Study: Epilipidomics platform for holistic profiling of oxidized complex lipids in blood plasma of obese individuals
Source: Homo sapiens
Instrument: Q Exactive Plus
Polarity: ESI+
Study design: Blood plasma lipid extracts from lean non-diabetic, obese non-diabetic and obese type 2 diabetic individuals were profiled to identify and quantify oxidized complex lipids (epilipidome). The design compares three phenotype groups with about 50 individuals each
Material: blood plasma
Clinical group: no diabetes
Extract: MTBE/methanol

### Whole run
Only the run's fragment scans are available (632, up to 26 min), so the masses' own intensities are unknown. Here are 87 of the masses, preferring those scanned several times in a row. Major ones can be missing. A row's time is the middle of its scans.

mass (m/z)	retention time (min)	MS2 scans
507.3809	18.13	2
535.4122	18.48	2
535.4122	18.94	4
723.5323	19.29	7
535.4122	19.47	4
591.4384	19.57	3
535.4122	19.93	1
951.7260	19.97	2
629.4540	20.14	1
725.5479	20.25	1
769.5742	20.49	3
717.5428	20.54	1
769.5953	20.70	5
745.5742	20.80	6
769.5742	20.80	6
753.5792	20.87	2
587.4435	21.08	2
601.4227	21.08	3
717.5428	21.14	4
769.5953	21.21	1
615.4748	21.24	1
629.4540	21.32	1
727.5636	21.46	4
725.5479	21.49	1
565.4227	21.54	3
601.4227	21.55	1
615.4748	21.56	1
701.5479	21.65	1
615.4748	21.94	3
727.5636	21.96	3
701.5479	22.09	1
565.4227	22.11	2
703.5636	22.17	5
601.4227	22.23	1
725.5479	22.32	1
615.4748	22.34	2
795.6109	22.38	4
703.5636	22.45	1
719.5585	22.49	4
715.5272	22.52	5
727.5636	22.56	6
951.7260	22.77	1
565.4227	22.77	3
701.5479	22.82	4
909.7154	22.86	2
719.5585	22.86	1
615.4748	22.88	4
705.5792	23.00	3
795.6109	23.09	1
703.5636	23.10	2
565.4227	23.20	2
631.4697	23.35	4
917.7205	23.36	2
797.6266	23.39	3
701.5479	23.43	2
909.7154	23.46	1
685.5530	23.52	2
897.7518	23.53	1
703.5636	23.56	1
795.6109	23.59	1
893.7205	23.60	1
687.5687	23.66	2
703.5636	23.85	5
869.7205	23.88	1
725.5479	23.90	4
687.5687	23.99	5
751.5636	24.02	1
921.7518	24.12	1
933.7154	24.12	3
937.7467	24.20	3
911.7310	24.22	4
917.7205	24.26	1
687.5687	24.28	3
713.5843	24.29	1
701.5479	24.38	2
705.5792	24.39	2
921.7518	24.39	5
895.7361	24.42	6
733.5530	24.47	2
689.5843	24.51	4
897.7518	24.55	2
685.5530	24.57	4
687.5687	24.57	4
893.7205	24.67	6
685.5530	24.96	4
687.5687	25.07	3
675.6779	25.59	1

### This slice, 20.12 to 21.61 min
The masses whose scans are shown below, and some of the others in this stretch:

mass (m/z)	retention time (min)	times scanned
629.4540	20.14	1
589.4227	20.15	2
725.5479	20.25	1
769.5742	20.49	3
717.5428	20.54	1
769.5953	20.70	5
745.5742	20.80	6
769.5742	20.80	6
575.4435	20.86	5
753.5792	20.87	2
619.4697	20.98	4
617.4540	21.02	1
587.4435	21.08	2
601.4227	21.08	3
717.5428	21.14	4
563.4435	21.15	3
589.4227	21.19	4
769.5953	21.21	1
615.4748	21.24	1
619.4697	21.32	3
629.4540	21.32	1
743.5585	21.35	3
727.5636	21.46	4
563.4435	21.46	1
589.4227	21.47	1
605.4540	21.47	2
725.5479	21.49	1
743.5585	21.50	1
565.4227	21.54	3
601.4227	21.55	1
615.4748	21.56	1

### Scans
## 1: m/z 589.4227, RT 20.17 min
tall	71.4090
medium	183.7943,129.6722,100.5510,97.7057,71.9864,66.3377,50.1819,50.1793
Best ion formula, uncertain: C32H62O7P+. This scan alone may not settle the call. Much of the strong signal is not assigned to this ion.

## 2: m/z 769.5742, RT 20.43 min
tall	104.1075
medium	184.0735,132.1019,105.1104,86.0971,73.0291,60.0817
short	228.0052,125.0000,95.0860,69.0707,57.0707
By mass alone: 104.1075 C5H14NO+, 86.0971 C5H12N+, 73.0291 C3H5O2+.

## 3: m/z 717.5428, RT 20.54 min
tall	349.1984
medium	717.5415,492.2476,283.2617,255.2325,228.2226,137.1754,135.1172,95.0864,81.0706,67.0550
Best ion formula, uncertain: C45H74NaO5+.

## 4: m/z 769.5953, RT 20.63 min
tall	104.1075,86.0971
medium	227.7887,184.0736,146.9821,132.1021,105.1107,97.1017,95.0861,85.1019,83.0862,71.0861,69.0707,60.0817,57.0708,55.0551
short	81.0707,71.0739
By mass alone: 132.1021 C6H14NO2+, 104.1075 C5H14NO+, 97.1017 C7H13+, 95.0861 C7H11+, 86.0971 C5H12N+, 85.1019 C6H13+, 83.0862 C6H11+, 71.0861 C5H11+.

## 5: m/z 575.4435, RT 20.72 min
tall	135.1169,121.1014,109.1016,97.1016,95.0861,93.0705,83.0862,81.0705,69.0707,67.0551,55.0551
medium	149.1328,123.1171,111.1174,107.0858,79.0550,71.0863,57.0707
By mass alone: 149.1328 C11H17+, 135.1169 C10H15+, 123.1171 C9H15+, 121.1014 C9H13+, 111.1174 C8H15+, 109.1016 C8H13+, 107.0858 C8H11+, 97.1016 C7H13+, 95.0861 C7H11+, 93.0705 C7H9+, 83.0862 C6H11+, 81.0705 C6H9+, 79.0550 C6H7+.

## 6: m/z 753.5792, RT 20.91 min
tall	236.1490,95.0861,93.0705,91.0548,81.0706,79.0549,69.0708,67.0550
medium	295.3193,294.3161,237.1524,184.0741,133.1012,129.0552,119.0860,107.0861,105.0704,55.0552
By mass alone: 129.0552 C6H9O3+, 119.0860 C9H11+, 107.0861 C8H11+, 105.0704 C8H9+, 95.0861 C7H11+, 93.0705 C7H9+, 91.0548 C7H7+, 81.0706 C6H9+, 79.0549 C6H7+.

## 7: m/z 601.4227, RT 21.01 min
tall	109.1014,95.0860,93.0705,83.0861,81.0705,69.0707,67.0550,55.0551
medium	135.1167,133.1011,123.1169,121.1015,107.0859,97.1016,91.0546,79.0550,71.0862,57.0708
By mass alone: 123.1169 C9H15+, 121.1015 C9H13+, 109.1014 C8H13+, 107.0859 C8H11+, 97.1016 C7H13+, 95.0860 C7H11+, 93.0705 C7H9+, 91.0546 C7H7+, 83.0861 C6H11+, 81.0705 C6H9+, 79.0550 C6H7+, 71.0862 C5H11+.

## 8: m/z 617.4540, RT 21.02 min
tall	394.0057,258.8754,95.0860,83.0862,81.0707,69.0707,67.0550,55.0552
A weak lead: PA 31:0, C34H67O8P, [M+H-H2O]+. This scan alone may not settle the call.
Assigned peaks: 95.0860 = C7H11+; 83.0862 = C6H11+; 81.0707 = C6H9+; 69.0707 = C5H9+; 67.0550 = C5H7+; 55.0552 = C4H7+

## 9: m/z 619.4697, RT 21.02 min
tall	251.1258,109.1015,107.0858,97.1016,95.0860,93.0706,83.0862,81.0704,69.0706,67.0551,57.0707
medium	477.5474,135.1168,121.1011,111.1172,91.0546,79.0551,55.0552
A weak lead: PA O-31:1, C34H67O7P, [M+H]+. This scan alone may not settle the call.
Assigned peaks: 135.1168 = C10H15+; 121.1011 = C9H13+; 111.1172 = C8H15+; 109.1015 = C8H13+; 107.0858 = C8H11+; 97.1016 = C7H13+; 95.0860 = C7H11+; 93.0706 = C7H9+; 91.0546 = C7H7+; 83.0862 = C6H11+; 81.0704 = C6H9+; 79.0551 = C6H7+; 69.0706 = C5H9+; 67.0551 = C5H7+; 57.0707 = C4H9+; 55.0552 = C4H7+

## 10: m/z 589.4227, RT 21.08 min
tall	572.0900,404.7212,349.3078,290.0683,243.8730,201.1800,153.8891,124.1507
Best ion formula, uncertain: C32H62O7P+. This scan alone may not settle the call.

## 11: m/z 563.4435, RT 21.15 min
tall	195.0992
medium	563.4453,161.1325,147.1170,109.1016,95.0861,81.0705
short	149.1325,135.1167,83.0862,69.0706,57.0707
Best ion formula, uncertain: C36H60NaO3+. Likely class: Steroids and steroid derivatives.
Assigned peaks: 563.4453 = precursor; 195.0992 = C9H16NaO3+; 161.1325 = C12H17+; 147.1170 = C11H15+; 109.1016 = C8H13+; 95.0861 = C7H11+; 83.0862 = C6H11+; 81.0705 = C6H9+
Possible structures for C36H60O3 [M+Na]+ (probability): CC(C)CCCC(C)C1CCC2C3CC=C4CC(OC(=O)CCCCCCCC=O)CCC4(C)C3CCC12C 0.34; CC(=O)CCCCCCC(=O)OC1CCC2(C)C(=CCC3C2CCC2(C)C(C(C)CCCC(C)C)CCC32)C1 0.07; not listed 0.59

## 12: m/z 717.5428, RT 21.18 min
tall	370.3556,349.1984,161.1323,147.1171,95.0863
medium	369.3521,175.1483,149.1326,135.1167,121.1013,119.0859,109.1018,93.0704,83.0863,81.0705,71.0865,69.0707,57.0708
By mass alone: 149.1326 C11H17+, 147.1171 C11H15+, 121.1013 C9H13+, 119.0859 C9H11+, 109.1018 C8H13+, 95.0863 C7H11+, 93.0704 C7H9+, 83.0863 C6H11+, 81.0705 C6H9+.

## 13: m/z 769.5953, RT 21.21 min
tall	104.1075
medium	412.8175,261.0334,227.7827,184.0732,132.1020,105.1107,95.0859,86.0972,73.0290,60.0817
By mass alone: 132.1020 C6H14NO2+, 104.1075 C5H14NO+, 95.0859 C7H11+, 86.0972 C5H12N+, 73.0290 C3H5O2+.

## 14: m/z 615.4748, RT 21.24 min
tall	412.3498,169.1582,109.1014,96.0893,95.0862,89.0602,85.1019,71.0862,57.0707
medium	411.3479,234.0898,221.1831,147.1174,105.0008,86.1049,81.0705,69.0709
By mass alone: 147.1174 C11H15+, 109.1014 C8H13+, 95.0862 C7H11+, 89.0602 C4H9O2+, 85.1019 C6H13+, 81.0705 C6H9+, 71.0862 C5H11+.

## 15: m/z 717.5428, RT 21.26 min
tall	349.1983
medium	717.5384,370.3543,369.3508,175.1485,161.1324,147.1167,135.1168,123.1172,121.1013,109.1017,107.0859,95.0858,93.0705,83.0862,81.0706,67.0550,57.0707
By mass alone: 123.1172 C9H15+, 121.1013 C9H13+, 109.1017 C8H13+, 107.0859 C8H11+, 95.0858 C7H11+, 93.0705 C7H9+, 83.0862 C6H11+, 81.0706 C6H9+.

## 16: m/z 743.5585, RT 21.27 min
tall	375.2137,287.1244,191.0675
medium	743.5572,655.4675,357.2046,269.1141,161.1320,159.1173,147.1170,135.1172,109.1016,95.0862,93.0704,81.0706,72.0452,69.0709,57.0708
Best ion formula, uncertain: C47H76NaO5+.

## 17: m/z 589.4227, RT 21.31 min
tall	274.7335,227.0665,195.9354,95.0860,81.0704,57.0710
Best ion formula, uncertain: C32H62O7P+. This scan alone may not settle the call.
Assigned peaks: 95.0860 = C7H11+; 81.0704 = C6H9+; 57.0710 = C4H9+

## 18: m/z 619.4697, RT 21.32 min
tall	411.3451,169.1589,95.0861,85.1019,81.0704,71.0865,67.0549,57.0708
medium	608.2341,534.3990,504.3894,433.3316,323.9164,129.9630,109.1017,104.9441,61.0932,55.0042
By mass alone: 169.1589 C11H21O+, 109.1017 C8H13+, 95.0861 C7H11+, 85.1019 C6H13+, 81.0704 C6H9+, 67.0549 C5H7+.

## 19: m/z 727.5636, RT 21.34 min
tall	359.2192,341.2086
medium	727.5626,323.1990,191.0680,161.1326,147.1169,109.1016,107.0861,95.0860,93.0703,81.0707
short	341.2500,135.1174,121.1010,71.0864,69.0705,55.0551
Best ion formula, uncertain: C47H76NaO4+.

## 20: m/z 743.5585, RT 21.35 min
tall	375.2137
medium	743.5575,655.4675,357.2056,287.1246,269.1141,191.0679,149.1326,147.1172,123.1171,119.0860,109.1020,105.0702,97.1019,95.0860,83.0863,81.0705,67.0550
Best ion formula, uncertain: C47H76NaO5+.

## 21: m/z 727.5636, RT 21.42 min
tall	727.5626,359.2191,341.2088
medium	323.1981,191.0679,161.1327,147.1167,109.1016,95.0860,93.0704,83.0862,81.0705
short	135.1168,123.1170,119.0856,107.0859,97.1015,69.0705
Best ion formula, uncertain: C47H76NaO4+.

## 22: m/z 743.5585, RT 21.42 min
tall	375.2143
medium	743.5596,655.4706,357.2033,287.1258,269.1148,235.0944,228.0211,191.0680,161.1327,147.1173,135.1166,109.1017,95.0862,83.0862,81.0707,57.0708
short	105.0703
Best ion formula, uncertain: C47H76NaO5+.

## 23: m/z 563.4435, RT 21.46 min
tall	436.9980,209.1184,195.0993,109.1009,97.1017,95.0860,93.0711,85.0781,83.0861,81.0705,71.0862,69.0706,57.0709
Ion C36H60NaO3+, likely [M+Na]+ of C36H60O3; structure open. Likely class: Steroids and steroid derivatives. This scan alone may not settle the call.
Assigned peaks: 209.1184 = C12H17O3+; 195.0993 = C9H16NaO3+; 109.1009 = C8H13+; 97.1017 = C7H13+; 95.0860 = C7H11+; 93.0711 = C7H9+; 83.0861 = C6H11+; 81.0705 = C6H9+; 71.0862 = C5H11+; 69.0706 = C5H9+; 57.0709 = C4H9+
Possible structures for C36H60O3 [M+Na]+ (probability): CC(=O)CCCCCCC(=O)OC1CCC2(C)C(=CCC3C2CCC2(C)C(C(C)CCCC(C)C)CCC32)C1 0.12; CC(C)CCCC(C)C1CCC2C3CC=C4CC(OC(=O)CCCCCCCC=O)CCC4(C)C3CCC12C 0.11; not listed 0.77

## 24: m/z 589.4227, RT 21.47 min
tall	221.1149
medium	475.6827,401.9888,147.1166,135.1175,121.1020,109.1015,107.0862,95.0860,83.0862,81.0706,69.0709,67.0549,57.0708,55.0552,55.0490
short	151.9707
Best ion formula, uncertain: C32H62O7P+. This scan alone may not settle the call.

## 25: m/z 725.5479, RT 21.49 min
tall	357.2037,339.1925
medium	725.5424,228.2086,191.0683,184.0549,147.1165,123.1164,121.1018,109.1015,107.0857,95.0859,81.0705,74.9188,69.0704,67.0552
By mass alone: 121.1018 C9H13+, 109.1015 C8H13+, 107.0857 C8H11+, 95.0859 C7H11+, 81.0705 C6H9+, 69.0704 C5H9+.

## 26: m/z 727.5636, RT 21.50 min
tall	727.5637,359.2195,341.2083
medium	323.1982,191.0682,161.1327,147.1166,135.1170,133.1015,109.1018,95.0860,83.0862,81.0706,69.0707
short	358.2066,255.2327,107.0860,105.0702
Best ion formula, uncertain: C47H76NaO4+.

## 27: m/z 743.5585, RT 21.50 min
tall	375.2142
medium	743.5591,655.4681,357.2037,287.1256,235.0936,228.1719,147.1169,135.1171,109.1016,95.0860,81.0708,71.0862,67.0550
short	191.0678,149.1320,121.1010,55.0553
Best ion formula, uncertain: C47H76NaO5+.

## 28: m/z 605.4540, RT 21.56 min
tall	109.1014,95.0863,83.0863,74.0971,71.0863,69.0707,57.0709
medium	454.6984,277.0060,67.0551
By mass alone: 109.1014 C8H13+, 95.0863 C7H11+, 83.0863 C6H11+, 74.0971 C4H12N+, 71.0863 C5H11+.

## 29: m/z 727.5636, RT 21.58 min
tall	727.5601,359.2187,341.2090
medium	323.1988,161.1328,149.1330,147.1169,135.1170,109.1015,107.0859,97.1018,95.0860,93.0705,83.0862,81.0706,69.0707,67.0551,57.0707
Best ion formula, uncertain: C47H76NaO4+.

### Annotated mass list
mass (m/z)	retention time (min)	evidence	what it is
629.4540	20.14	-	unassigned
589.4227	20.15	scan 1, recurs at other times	tentatively C32H62O7P+ (the spectrum may be mixed) (perhaps background, or a peak's tail)
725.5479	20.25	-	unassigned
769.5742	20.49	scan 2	unassigned
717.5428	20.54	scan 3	tentatively C45H74NaO5+
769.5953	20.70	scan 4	unassigned
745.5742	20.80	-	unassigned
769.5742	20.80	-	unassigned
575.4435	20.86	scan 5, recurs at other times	unassigned (perhaps background, or a peak's tail)
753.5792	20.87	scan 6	unassigned
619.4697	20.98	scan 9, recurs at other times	tentatively PA O-31:1, C34H67O7P [M+H]+ (perhaps background, or a peak's tail)
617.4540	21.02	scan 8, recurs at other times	tentatively PA 31:0, C34H67O8P [M+H-H2O]+ (perhaps background, or a peak's tail)
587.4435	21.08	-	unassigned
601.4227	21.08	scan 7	unassigned
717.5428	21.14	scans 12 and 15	unassigned
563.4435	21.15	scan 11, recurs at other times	tentatively C36H60NaO3+ (perhaps background, or a peak's tail)
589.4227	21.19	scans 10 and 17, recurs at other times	tentatively C32H62O7P+ (perhaps background, or a peak's tail)
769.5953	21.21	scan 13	unassigned
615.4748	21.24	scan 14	unassigned
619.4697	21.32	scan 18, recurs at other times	unassigned (perhaps background, or a peak's tail)
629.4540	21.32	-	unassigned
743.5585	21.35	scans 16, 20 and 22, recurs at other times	tentatively C47H76NaO5+ (perhaps background, or a peak's tail)
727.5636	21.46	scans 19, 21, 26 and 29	tentatively C47H76NaO4+
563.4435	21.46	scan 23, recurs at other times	probably C36H60O3 [M+Na]+ (perhaps background, or a peak's tail)
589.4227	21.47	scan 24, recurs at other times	tentatively C32H62O7P+ (perhaps background, or a peak's tail)
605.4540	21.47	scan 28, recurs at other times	unassigned (perhaps background, or a peak's tail)
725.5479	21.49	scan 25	unassigned
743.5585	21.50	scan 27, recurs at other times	tentatively C47H76NaO5+ (perhaps background, or a peak's tail)
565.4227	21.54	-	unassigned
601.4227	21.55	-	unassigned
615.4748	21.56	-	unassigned